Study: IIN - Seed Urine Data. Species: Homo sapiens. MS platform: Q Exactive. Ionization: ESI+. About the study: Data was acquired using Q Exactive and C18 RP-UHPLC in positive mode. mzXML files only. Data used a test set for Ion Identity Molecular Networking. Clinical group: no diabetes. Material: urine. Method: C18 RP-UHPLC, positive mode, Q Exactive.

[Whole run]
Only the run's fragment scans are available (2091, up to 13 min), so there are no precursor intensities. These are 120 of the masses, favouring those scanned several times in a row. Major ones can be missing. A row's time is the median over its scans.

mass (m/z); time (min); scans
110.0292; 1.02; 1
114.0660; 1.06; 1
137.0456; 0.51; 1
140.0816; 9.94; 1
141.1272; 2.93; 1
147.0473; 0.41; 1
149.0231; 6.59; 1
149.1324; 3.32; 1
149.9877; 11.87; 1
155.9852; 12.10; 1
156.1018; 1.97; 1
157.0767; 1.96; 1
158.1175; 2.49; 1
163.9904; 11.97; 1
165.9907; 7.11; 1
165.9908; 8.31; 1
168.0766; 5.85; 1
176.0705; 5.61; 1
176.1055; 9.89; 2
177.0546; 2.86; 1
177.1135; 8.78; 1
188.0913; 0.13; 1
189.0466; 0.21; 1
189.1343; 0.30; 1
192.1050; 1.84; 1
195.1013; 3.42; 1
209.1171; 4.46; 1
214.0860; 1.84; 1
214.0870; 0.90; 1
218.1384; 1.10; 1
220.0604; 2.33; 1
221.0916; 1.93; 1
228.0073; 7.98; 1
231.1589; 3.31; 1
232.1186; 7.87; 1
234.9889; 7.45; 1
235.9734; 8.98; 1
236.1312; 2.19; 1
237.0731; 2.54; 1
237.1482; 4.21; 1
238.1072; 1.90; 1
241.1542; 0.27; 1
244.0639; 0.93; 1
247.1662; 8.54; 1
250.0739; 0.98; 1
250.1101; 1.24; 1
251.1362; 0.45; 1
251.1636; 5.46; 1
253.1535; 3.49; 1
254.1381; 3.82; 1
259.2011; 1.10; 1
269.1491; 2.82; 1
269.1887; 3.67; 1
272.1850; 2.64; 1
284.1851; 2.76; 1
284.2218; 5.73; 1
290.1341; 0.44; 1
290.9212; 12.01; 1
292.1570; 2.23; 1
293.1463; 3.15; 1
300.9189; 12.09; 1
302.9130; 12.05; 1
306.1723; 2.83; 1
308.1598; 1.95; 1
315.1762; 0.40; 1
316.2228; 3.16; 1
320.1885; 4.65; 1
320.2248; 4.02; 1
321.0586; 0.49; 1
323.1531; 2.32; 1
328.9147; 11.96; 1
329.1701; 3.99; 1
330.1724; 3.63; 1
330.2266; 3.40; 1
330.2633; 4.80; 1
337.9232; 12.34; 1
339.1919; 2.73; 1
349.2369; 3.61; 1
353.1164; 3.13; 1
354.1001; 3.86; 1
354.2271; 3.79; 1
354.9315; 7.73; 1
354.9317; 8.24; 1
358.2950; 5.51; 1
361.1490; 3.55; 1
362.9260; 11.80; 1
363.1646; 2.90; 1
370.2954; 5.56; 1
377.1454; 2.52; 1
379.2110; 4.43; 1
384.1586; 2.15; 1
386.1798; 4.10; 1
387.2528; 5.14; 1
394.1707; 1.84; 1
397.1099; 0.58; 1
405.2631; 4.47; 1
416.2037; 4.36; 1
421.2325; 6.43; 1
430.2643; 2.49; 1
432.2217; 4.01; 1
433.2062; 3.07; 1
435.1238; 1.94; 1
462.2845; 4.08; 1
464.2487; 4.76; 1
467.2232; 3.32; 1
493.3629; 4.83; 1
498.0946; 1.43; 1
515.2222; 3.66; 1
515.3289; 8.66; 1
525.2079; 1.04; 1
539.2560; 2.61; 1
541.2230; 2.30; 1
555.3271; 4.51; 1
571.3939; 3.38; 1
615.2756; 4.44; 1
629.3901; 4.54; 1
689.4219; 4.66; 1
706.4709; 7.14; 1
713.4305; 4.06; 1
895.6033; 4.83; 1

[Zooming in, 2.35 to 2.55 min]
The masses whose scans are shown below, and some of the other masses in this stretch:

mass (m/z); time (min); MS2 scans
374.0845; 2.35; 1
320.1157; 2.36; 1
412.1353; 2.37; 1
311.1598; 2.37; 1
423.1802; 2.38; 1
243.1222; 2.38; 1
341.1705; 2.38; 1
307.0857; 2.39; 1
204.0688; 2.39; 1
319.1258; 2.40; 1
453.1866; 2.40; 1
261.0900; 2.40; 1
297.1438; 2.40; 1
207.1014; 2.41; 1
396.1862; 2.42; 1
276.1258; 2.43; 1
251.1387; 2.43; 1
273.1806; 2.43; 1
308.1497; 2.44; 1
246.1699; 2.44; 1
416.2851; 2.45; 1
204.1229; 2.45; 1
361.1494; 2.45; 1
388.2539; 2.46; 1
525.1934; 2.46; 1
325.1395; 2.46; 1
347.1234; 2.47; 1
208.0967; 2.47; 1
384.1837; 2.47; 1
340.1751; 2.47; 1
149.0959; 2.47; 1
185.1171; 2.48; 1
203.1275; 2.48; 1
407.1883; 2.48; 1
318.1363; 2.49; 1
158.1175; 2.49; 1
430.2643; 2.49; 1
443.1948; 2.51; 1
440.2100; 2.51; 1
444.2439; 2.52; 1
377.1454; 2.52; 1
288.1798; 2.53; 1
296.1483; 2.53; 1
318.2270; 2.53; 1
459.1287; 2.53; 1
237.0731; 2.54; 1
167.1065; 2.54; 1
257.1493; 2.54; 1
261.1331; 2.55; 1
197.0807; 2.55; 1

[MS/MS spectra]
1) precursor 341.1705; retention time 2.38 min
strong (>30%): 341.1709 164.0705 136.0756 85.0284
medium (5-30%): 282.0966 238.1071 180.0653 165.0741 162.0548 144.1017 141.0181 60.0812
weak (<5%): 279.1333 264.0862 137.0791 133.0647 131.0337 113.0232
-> Tentative composition C16H25N2O6+.
Fragment ions: m/z 341.1709 C16H25N2O6+ (precursor); m/z 282.0966 C13H16NO6+ (loss of C3H9N); m/z 279.1333 C14H19N2O4+ (loss of C2H6O2); m/z 264.0862 C13H14NO5+; m/z 238.1071 C12H16NO4+; m/z 180.0653 C9H10NO3+; m/z 164.0705 C9H10NO2+; m/z 162.0548 C9H8NO2+; m/z 144.1017 C7H14NO2+; m/z 141.0181 C6H5O4+; m/z 136.0756 C8H10NO+; m/z 133.0647 C9H9O+; m/z 113.0232 C5H5O3+; m/z 85.0284 C4H5O2+; m/z 60.0812 C3H10N+

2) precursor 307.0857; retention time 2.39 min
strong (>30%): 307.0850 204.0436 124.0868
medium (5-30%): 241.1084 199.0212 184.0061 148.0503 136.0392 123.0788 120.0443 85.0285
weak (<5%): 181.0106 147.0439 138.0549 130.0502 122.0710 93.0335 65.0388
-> Likely Cc1cc(C)nc(NS(=O)(=O)c2ccc(NC=O)cc2)n1 (C13H14N4O3S, [M+H]+).
Fragment ions: m/z 307.0850 C13H15N4O3S+ (precursor); m/z 241.1084 C13H13N4O+ (loss of H2O2S); m/z 204.0436 C6H10N3O3S+; m/z 184.0061 C7H6NO3S+ (*S(=O)(=O)c1ccc(NC=O)cc1); m/z 148.0503 C7H6N3O+; m/z 147.0439 C9H7O2+; m/z 138.0549 C7H8NO2+; m/z 136.0392 C7H6NO2+; m/z 130.0502 C5H8NO3+; m/z 124.0868 C6H10N3+ (*Nc1nc(C)cc(C)n1); m/z 123.0788 C6H9N3+•; m/z 122.0710 C6H8N3+ (*Nc1nc(C)cc(C)n1); m/z 120.0443 C7H6NO+ (*c1ccc(NC=O)cc1); m/z 93.0335 C6H5O+; m/z 85.0285 C4H5O2+; m/z 65.0388 C5H5+
Chance of each structure for C13H14N4O3S [M+H]+: Cc1cc(C)nc(NS(=O)(=O)c2ccc(NC=O)cc2)n1: 70%; something else: 30%

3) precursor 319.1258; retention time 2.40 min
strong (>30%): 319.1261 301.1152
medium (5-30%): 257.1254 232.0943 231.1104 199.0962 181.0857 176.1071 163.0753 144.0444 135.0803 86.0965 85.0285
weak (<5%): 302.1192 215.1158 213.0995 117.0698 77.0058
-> Likely formula C14H20N2O5 ([M+Na]+, ion C14H20N2NaO5+).
Fragment ions: m/z 319.1261 C14H20N2NaO5+ (precursor); m/z 301.1152 C14H18N2NaO4+ (loss of H2O); m/z 257.1254 C13H18N2NaO2+ (loss of CH2O3); m/z 232.0943 C11H15NNaO3+ (loss of C3H5NO2); m/z 231.1104 C11H16N2NaO2+ (loss of C3H4O3); m/z 215.1158 C11H16N2NaO+; m/z 213.0995 C11H14N2NaO+; m/z 199.0962 C10H15O4+; m/z 181.0857 C10H13O3+; m/z 176.1071 C11H14NO+; m/z 163.0753 C10H11O2+; m/z 144.0444 C9H6NO+; m/z 135.0803 C9H11O+; m/z 117.0698 C9H9+; m/z 86.0965 C5H12N+; m/z 85.0285 C4H5O2+
Chance of each structure for C14H20N2O5 [M+Na]+: CC(=O)NC(CCCCn1c(C=O)ccc1CO)C(=O)O (in silico): 13%; CC=CC1CC(C(=O)O)N2C(=O)CC(O)C(NC(C)=O)C12: 10%; something else: 77%

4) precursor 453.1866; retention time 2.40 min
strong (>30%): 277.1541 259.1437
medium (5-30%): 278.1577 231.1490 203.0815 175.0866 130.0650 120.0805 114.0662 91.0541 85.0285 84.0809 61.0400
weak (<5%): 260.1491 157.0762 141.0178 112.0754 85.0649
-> Tentative composition C21H29N2O9+.
Fragment ions: m/z 277.1541 C15H21N2O3+; m/z 259.1437 C15H19N2O2+; m/z 231.1490 C14H19N2O+; m/z 203.0815 C11H11N2O2+; m/z 175.0866 C10H11N2O+; m/z 141.0178 C6H5O4+; m/z 130.0650 C9H8N+; m/z 120.0805 C8H10N+; m/z 91.0541 C7H7+; m/z 85.0285 C4H5O2+; m/z 84.0809 C5H10N+

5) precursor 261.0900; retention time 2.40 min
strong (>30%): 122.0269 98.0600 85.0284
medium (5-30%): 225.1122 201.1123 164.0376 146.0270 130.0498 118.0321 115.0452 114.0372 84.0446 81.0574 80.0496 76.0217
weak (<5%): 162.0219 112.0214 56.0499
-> Likely formula C10H16N2O4S ([M+H]+, ion C10H17N2O4S+).
Fragment ions: m/z 201.1123 C10H17O4+ (loss of N2S); m/z 164.0376 C5H10NO3S+ (loss of C5H7NO); m/z 162.0219 C5H8NO3S+ (loss of C5H9NO); m/z 146.0270 C5H8NO2S+; m/z 130.0498 C5H8NO3+; m/z 122.0269 C3H8NO2S+; m/z 118.0321 C4H8NOS+; m/z 114.0372 C5H8NS+; m/z 112.0214 C5H6NS+; m/z 98.0600 C5H8NO+; m/z 85.0284 C4H5O2+; m/z 84.0446 C4H6NO+; m/z 80.0496 C5H6N+; m/z 76.0217 C2H6NS+; m/z 56.0499 C3H6N+

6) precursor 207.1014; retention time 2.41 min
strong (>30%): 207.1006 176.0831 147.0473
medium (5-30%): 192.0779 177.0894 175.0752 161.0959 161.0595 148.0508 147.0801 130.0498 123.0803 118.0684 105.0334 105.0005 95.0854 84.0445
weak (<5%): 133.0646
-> Likely formula C12H14O3 ([M+H]+, ion C12H15O3+).
Fragment ions: m/z 207.1006 C12H15O3+ (precursor); m/z 176.0831 C11H12O2+•; m/z 175.0752 C11H11O2+ (loss of CH4O); m/z 161.0959 C11H13O+ (loss of CH2O2); m/z 161.0595 C10H9O2+ (loss of C2H6O); m/z 147.0801 C10H11O+ (loss of C2H4O2); m/z 133.0646 C9H9O+ (loss of C3H6O2); m/z 123.0803 C8H11O+ (loss of C4H4O2); m/z 105.0334 C7H5O+; m/z 95.0854 C7H11+
Chance of each structure: 3,4,5-Trimethoxycinnamyl alcohol, COc1cc(C=CCO)cc(OC)c1OC as [M+H-H2O]+: 19%; 7,8-dimethoxy-1,2-dihydro-3-benzoxepine, COc1cc2c(cc1OC)CCOC=C2 as [M+H]+: 8%; 6,7-dimethoxy-3-methyl-1H-isochromene, COc1cc2c(cc1OC)COC(C)=C2 as [M+H]+: 4%; something else: 69%

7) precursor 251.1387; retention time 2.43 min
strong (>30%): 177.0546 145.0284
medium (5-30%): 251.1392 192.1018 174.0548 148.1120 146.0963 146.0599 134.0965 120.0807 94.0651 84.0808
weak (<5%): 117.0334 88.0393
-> Tentative composition C13H19N2O3+.
Fragment ions: m/z 251.1392 C13H19N2O3+ (precursor); m/z 192.1018 C11H14NO2+ (loss of C2H5NO); m/z 177.0546 C10H9O3+ (loss of C3H10N2); m/z 174.0548 C10H8NO2+; m/z 148.1120 C10H14N+; m/z 146.0963 C10H12N+; m/z 146.0599 C9H8NO+; m/z 134.0965 C9H12N+; m/z 120.0807 C8H10N+; m/z 94.0651 C6H8N+; m/z 88.0393 C3H6NO2+; m/z 84.0808 C5H10N+
Chance of each structure for C13H18N2O3 [M+H]+: COc1cc(C=CC(=O)NCCCN)ccc1O: 33%; something else: 67%

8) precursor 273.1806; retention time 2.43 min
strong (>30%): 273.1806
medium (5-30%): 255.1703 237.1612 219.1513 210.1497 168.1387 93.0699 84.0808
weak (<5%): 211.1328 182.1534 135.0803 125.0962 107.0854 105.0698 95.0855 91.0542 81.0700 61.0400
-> Precursor loses H2O to 255.1703. Fragments with one fitting formula: 168.1387 C10H18NO+, 135.0803 C9H11O+, 125.0962 C8H13O+, 107.0854 C8H11+, 105.0698 C8H9+, 95.0855 C7H11+, 93.0699 C7H9+, 91.0542 C7H7+, 84.0808 C5H10N+, 81.0700 C6H9+.

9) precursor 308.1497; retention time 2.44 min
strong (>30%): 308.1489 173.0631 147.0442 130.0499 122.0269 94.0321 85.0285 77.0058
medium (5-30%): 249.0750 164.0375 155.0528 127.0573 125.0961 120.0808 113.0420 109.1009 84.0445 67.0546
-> Likely formula C16H21NO5 ([M+H]+, ion C16H22NO5+).
Fragment ions: m/z 308.1489 C16H22NO5+ (precursor); m/z 249.0750 C13H13O5+ (loss of C3H9N); m/z 147.0442 C9H7O2+; m/z 130.0499 C5H8NO3+; m/z 125.0961 C8H13O+; m/z 120.0808 C8H10N+; m/z 109.1009 C8H13+; m/z 85.0285 C4H5O2+; m/z 84.0445 C4H6NO+; m/z 67.0546 C5H7+

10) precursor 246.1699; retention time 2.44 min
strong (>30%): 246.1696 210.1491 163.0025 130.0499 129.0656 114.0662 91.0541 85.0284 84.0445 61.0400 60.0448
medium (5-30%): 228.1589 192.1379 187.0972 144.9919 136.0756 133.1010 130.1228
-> Tentative composition C12H24NO4+.
Fragment ions: m/z 246.1696 C12H24NO4+ (precursor); m/z 228.1589 C12H22NO3+ (loss of H2O); m/z 210.1491 C12H20NO2+ (loss of 2 H2O); m/z 192.1379 C12H18NO+ (loss of 3 H2O); m/z 187.0972 C9H15O4+ (loss of C3H9N); m/z 133.1010 C10H13+; m/z 130.1228 C7H16NO+; m/z 130.0499 C5H8NO3+; m/z 91.0541 C7H7+; m/z 85.0284 C4H5O2+; m/z 84.0445 C4H6NO+; m/z 60.0448 C2H6NO+

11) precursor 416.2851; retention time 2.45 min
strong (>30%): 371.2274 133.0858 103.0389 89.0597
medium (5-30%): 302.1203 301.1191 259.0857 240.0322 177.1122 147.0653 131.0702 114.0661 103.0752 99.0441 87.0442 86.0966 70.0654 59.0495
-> Likely formula C18H38O9 ([M+NH4]+, ion C18H42NO9+).
Fragment ions: m/z 371.2274 C16H35O9+ (loss of C2H7N); m/z 177.1122 C8H17O4+; m/z 147.0653 C6H11O4+; m/z 133.0858 C6H13O3+; m/z 131.0702 C6H11O3+; m/z 103.0752 C5H11O2+; m/z 103.0389 C4H7O3+; m/z 99.0441 C5H7O2+; m/z 89.0597 C4H9O2+; m/z 87.0442 C4H7O2+; m/z 59.0495 C3H7O+

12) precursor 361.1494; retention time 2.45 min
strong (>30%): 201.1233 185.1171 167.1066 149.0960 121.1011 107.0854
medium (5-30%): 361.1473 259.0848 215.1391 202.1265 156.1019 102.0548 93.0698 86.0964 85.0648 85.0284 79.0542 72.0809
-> Precursor loses C6H8O6 to 185.1171. Fragments with one fitting formula: 156.1019 C8H14NO2+, 149.0960 C10H13O+, 121.1011 C9H13+, 107.0854 C8H11+, 102.0548 C4H8NO2+, 93.0698 C7H9+, 86.0964 C5H12N+, 85.0648 C5H9O+, 85.0284 C4H5O2+, 79.0542 C6H7+, 72.0809 C4H10N+. Candidate ion formulas, none certain: C17H21N4O5+, score 0.29.

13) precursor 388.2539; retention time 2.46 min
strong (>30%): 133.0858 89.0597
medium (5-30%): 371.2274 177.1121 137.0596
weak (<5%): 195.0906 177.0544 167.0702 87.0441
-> Likely Octaethylene glycol, OCCOCCOCCOCCOCCOCCOCCOCCO (C16H34O9, [M+NH4]+).
Fragment ions: m/z 371.2274 C16H35O9+ (loss of NH3); m/z 177.1121 C8H17O4+ (*CCOCCOCCOCCO); m/z 177.0544 C10H9O3+; m/z 137.0596 C8H9O2+; m/z 133.0858 C6H13O3+ (*CCOCCOCCO); m/z 89.0597 C4H9O2+ (*CCOCCO)
Chance of each structure for C16H34O9 [M+NH4]+: Octaethylene glycol, OCCOCCOCCOCCOCCOCCOCCOCCO: 89%; something else: 11%

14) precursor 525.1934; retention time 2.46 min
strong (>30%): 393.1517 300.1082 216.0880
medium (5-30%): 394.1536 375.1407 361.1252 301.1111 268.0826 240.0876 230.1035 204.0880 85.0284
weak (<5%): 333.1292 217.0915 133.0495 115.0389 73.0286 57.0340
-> [M+H]+ of C21H28N6O10; best candidate, uncertain: COC(=O)NC(C(=O)OC)C(O)Cc1c(C)nc2n(C)c3c(ncn3C3OC(CO)C(O)C3O)c(=O)n12. Class: Purine nucleosides.
Fragment ions: m/z 393.1517 C16H21N6O6+; m/z 230.1035 C11H12N5O+; m/z 216.0880 C10H10N5O+; m/z 204.0880 C9H10N5O+; m/z 115.0389 C5H7O3+; m/z 85.0284 C4H5O2+; m/z 57.0340 C3H5O+
Chance of each structure for C21H28N6O10 [M+H]+: COC(=O)NC(C(=O)OC)C(O)Cc1c(C)nc2n(C)c3c(ncn3C3OC(CO)C(O)C3O)c(=O)n12: 59%; something else: 41%

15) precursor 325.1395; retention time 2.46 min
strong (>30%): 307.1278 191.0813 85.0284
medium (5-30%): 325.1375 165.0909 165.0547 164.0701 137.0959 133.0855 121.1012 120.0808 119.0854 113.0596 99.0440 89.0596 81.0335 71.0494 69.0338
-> Likely formula C15H20N2O6 ([M+H]+, ion C15H21N2O6+).
Fragment ions: m/z 325.1375 C15H21N2O6+ (precursor); m/z 307.1278 C15H19N2O5+ (loss of H2O); m/z 191.0813 C10H11N2O2+; m/z 165.0909 C10H13O2+; m/z 165.0547 C9H9O3+; m/z 164.0701 C9H10NO2+; m/z 137.0959 C9H13O+; m/z 133.0855 C6H13O3+; m/z 121.1012 C9H13+; m/z 120.0808 C8H10N+; m/z 119.0854 C9H11+; m/z 113.0596 C6H9O2+; m/z 99.0440 C5H7O2+; m/z 89.0596 C4H9O2+; m/z 85.0284 C4H5O2+; m/z 81.0335 C5H5O+; m/z 71.0494 C4H7O+; m/z 69.0338 C4H5O+
Chance of each structure for C15H20N2O6 [M+H]+: Quinoxalinedione + 2Methyl +, Cc1cc2[nH]c(=O)c(=O)n(CC(O)C(O)C(O)CO)c2cc1C: 43%; Cc1cc2[nH]c(=O)c(=O)n(C(O)C(O)C(O)CCO)c2cc1C (in silico): 7%; something else: 50%

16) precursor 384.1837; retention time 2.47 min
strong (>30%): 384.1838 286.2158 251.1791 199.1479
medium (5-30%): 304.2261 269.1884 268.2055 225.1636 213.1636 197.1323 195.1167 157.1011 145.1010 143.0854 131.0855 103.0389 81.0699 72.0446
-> Likely formula C19H29NO5S ([M+H]+, ion C19H30NO5S+). Class: Steroids and steroid derivatives.
Fragment ions: m/z 384.1838 C19H30NO5S+ (precursor); m/z 304.2261 C19H30NO2+ (loss of SO3); m/z 286.2158 C19H28NO+ (loss of H2O4S); m/z 225.1636 C17H21+; m/z 213.1636 C16H21+; m/z 199.1479 C15H19+; m/z 197.1323 C15H17+; m/z 195.1167 C15H15+; m/z 157.1011 C12H13+; m/z 145.1010 C11H13+; m/z 143.0854 C11H11+; m/z 131.0855 C10H11+; m/z 103.0389 C4H7O3+; m/z 81.0699 C6H9+; m/z 72.0446 C3H6NO+

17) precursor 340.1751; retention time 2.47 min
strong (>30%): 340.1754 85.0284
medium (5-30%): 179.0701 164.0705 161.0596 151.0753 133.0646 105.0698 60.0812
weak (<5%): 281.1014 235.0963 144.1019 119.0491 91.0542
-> Tentatively the lipid CAR 10:4;O2 (C17H25NO6, [M+H]+).
Fragment ions: m/z 340.1754 C17H26NO6+ (precursor); m/z 179.0701 C10H11O3+; m/z 164.0705 C9H10NO2+; m/z 161.0596 C10H9O2+; m/z 151.0753 C9H11O2+; m/z 144.1019 C7H14NO2+; m/z 133.0646 C9H9O+; m/z 119.0491 C8H7O+; m/z 105.0698 C8H9+; m/z 91.0542 C7H7+; m/z 85.0284 C4H5O2+; m/z 60.0812 C3H10N+

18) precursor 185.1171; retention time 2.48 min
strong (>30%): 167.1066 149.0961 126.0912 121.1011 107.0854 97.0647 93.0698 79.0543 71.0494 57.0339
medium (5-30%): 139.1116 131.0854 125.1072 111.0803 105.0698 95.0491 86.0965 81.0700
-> Precursor loses H2O to 167.1066, 2 H2O to 149.0961, 3 H2O to 131.0854, CH2O2 + H2O to 121.1011. Fragments with one fitting formula: 139.1116 C9H15O+, 126.0912 C7H12NO+, 125.1072 C7H13N2+, 121.1011 C9H13+, 111.0803 C7H11O+, 107.0854 C8H11+, 97.0647 C6H9O+, 95.0491 C6H7O+, 93.0698 C7H9+, 81.0700 C6H9+, 79.0543 C6H7+, 71.0494 C4H7O+, 57.0339 C3H5O+.

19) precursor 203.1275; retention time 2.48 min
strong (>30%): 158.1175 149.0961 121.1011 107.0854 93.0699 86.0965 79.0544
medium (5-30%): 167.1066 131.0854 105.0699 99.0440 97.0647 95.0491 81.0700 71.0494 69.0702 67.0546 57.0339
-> Precursor loses 2 H2O to 167.1066, 3 H2O to 149.0961. Fragments with one fitting formula: 158.1175 C8H16NO2+, 99.0440 C5H7O2+, 97.0647 C6H9O+, 86.0965 C5H12N+, 81.0700 C6H9+, 71.0494 C4H7O+, 69.0702 C5H9+, 67.0546 C5H7+, 57.0339 C3H5O+.

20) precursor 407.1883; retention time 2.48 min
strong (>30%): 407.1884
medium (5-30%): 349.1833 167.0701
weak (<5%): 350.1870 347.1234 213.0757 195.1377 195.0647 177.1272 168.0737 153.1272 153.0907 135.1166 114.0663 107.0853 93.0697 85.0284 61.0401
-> Tentative composition C18H31O10+. A better scan would help confirm this.
Fragment ions: m/z 407.1884 C18H31O10+ (precursor); m/z 213.0757 C10H13O5+; m/z 195.1377 C12H19O2+; m/z 195.0647 C10H11O4+; m/z 177.1272 C12H17O+; m/z 167.0701 C9H11O3+; m/z 153.1272 C10H17O+; m/z 153.0907 C9H13O2+; m/z 135.1166 C10H15+; m/z 107.0853 C8H11+; m/z 93.0697 C7H9+; m/z 85.0284 C4H5O2+

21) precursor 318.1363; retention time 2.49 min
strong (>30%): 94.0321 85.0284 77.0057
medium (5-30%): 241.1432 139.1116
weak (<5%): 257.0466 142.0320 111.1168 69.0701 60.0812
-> Candidate ion formulas, none certain: C14H24NO5S+, score 0.73. If right, neutral C14H23NO5S, [M+H]+. Assuming C14H24NO5S+: fragment formulas: 241.1432 C13H21O4+, 139.1116 C9H15O+, 94.0321 C2H8NOS+, 85.0284 C4H5O2+, 77.0057 C2H5OS+, 60.0812 C3H10N+.

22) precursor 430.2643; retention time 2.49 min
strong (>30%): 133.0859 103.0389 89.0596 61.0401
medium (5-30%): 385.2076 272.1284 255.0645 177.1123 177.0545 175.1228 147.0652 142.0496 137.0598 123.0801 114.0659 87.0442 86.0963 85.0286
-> [M+NH4]+ of C18H36O10; best candidate, uncertain: CCOC(=O)COCCOCCOCCOCCOCCOCCOCCO. Class: Carboxylic acids and derivatives. A better scan would help confirm this.
Fragment ions: m/z 385.2076 C16H33O10+ (loss of C2H7N); m/z 177.1123 C8H17O4+; m/z 177.0545 C10H9O3+; m/z 147.0652 C6H11O4+; m/z 137.0598 C8H9O2+; m/z 133.0859 C6H13O3+; m/z 123.0801 C8H11O+; m/z 103.0389 C4H7O3+; m/z 89.0596 C4H9O2+; m/z 87.0442 C4H7O2+; m/z 85.0286 C4H5O2+
Chance of each structure for C18H36O10 [M+NH4]+: CCOC(=O)COCCOCCOCCOCCOCCOCCOCCO: 63%; COC(=O)CCOCCOCCOCCOCCOCCOCCOCCO: 5%; something else: 32%

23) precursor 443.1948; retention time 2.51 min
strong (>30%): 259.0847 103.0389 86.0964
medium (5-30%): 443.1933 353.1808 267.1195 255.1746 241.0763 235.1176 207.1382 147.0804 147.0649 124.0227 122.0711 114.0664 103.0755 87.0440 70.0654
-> Fragments with one fitting formula: 122.0711 C6H8N3+, 103.0755 C5H11O2+, 103.0389 C4H7O3+, 87.0440 C4H7O2+, 86.0964 C5H12N+, 70.0654 C4H8N+. Candidate ion formulas, none certain: C19H31N4O6S+, score 0.20.

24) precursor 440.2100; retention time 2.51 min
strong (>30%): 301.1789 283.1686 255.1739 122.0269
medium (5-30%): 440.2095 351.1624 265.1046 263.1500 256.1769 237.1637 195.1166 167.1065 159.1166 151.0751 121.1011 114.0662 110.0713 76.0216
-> Tentative composition C22H34NO6S+.
Fragment ions: m/z 440.2095 C22H34NO6S+ (precursor); m/z 351.1624 C19H27O4S+ (loss of C3H7NO2); m/z 301.1789 C19H25O3+; m/z 283.1686 C19H23O2+; m/z 263.1500 C12H23O6+; m/z 255.1739 C18H23O+; m/z 237.1637 C18H21+; m/z 195.1166 C15H15+; m/z 167.1065 C10H15O2+; m/z 159.1166 C12H15+; m/z 151.0751 C9H11O2+; m/z 122.0269 C3H8NO2S+; m/z 121.1011 C9H13+; m/z 76.0216 C2H6NS+

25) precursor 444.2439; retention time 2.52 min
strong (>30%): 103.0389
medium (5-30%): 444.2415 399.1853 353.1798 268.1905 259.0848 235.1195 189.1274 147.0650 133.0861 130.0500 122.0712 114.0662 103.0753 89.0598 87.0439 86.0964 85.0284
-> Tentative composition C18H38NO11+.
Fragment ions: m/z 444.2415 C18H38NO11+ (precursor); m/z 399.1853 C16H31O11+ (loss of C2H7N); m/z 353.1798 C15H29O9+ (loss of C3H9NO2); m/z 268.1905 C15H26NO3+; m/z 189.1274 C13H17O+; m/z 147.0650 C6H11O4+; m/z 133.0861 C6H13O3+; m/z 103.0753 C5H11O2+; m/z 103.0389 C4H7O3+; m/z 89.0598 C4H9O2+; m/z 87.0439 C4H7O2+; m/z 85.0284 C4H5O2+

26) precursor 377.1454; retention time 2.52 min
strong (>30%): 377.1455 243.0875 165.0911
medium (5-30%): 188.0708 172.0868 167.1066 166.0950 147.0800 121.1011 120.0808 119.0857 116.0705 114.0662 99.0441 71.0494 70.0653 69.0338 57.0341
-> Likely Riboflavin, Cc1cc2nc3c(=O)[nH]c(=O)nc-3n(CC(O)C(O)C(O)CO)c2cc1C (C17H20N4O6, [M+H]+).
Fragment ions: m/z 377.1455 C17H21N4O6+ (precursor); m/z 243.0875 C12H11N4O2+ (*n1c2nc(=O)[nH]c(=O)c-2nc2cc(C)c(C)cc21); m/z 188.0708 C11H10NO2+; m/z 172.0868 C10H10N3+; m/z 167.1066 C10H15O2+; m/z 165.0911 C10H13O2+; m/z 147.0800 C10H11O+; m/z 121.1011 C9H13+; m/z 120.0808 C8H10N+; m/z 119.0857 C9H11+; m/z 116.0705 C5H10NO2+; m/z 114.0662 C4H8N3O+; m/z 99.0441 C5H7O2+; m/z 71.0494 C4H7O+; m/z 70.0653 C4H8N+; m/z 69.0338 C4H5O+; m/z 57.0341 C3H5O+
Chance of each structure for C17H20N4O6 [M+H]+: Riboflavin, Cc1cc2nc3c(=O)[nH]c(=O)nc-3n(CC(O)C(O)C(O)CO)c2cc1C: 76%; Cc1cc2nc3[nH]c(=O)n(CC(O)C(O)C(O)CO)c(=O)c3nc2cc1C: 5%; Cc1cc2nc(-c3nnco3)c(=O)n(CC(O)C(O)C(O)CO)c2cc1C: 5%; Cc1cccc2c1nc1c(=O)n(C)c(=O)nc-1n2CC(O)C(O)C(O)CO: 4%; something else: 10%

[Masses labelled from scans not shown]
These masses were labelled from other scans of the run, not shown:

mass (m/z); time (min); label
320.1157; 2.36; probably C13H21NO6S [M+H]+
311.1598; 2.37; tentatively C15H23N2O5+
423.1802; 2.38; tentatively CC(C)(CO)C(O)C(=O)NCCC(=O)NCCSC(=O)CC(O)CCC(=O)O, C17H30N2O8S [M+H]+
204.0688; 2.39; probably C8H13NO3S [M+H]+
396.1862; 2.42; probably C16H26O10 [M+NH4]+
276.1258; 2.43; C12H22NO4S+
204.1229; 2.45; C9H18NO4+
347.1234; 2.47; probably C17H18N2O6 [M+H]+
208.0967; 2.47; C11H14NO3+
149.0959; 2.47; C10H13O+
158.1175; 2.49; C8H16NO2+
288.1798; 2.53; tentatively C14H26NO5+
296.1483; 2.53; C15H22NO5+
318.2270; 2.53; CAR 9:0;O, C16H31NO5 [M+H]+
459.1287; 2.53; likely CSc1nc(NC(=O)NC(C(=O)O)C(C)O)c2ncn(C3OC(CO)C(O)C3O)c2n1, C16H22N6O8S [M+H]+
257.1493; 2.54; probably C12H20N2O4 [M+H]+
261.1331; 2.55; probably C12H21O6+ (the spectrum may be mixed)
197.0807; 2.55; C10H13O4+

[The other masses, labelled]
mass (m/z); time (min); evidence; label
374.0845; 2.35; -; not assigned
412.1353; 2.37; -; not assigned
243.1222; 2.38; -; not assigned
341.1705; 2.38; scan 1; tentatively C16H25N2O6+
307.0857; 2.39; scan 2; likely Cc1cc(C)nc(NS(=O)(=O)c2ccc(NC=O)cc2)n1, C13H14N4O3S [M+H]+
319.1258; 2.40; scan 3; probably C14H20N2O5 [M+Na]+
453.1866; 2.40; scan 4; tentatively C21H29N2O9+
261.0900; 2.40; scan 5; probably C10H16N2O4S [M+H]+
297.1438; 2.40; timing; probably [M+H]+ of the molecule that gives 319.1258 (C14H20N2O5)
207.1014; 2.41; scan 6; probably C12H14O3 [M+H]+
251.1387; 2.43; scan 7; tentatively C13H19N2O3+
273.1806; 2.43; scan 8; not assigned
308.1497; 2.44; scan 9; probably C16H21NO5 [M+H]+
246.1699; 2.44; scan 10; tentatively C12H24NO4+
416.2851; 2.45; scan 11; probably C18H38O9 [M+NH4]+
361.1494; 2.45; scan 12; not assigned
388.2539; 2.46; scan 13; likely Octaethylene glycol, C16H34O9 [M+NH4]+, usually a lab contaminant
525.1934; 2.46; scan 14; tentatively COC(=O)NC(C(=O)OC)C(O)Cc1c(C)nc2n(C)c3c(ncn3C3OC(CO)C(O)C3O)c(=O)n12, C21H28N6O10 [M+H]+
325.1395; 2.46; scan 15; probably C15H20N2O6 [M+H]+
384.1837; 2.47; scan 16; probably C19H29NO5S [M+H]+
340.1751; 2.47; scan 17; tentatively CAR 10:4;O2, C17H25NO6 [M+H]+
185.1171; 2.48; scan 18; not assigned
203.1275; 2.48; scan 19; not assigned
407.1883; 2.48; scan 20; tentatively C18H31O10+
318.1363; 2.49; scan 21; not assigned
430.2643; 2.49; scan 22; tentatively CCOC(=O)COCCOCCOCCOCCOCCOCCOCCO, C18H36O10 [M+NH4]+, usually a lab contaminant
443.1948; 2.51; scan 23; not assigned
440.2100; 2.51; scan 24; tentatively C22H34NO6S+
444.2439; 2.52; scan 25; tentatively C18H38NO11+
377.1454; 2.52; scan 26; likely Riboflavin, C17H20N4O6 [M+H]+
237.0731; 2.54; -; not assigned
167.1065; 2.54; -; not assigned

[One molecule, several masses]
- At 2.40 min, 2 masses probably come from one molecule, C14H20N2O5: 319.1258 [M+Na]+ and 297.1438 [M+H]+.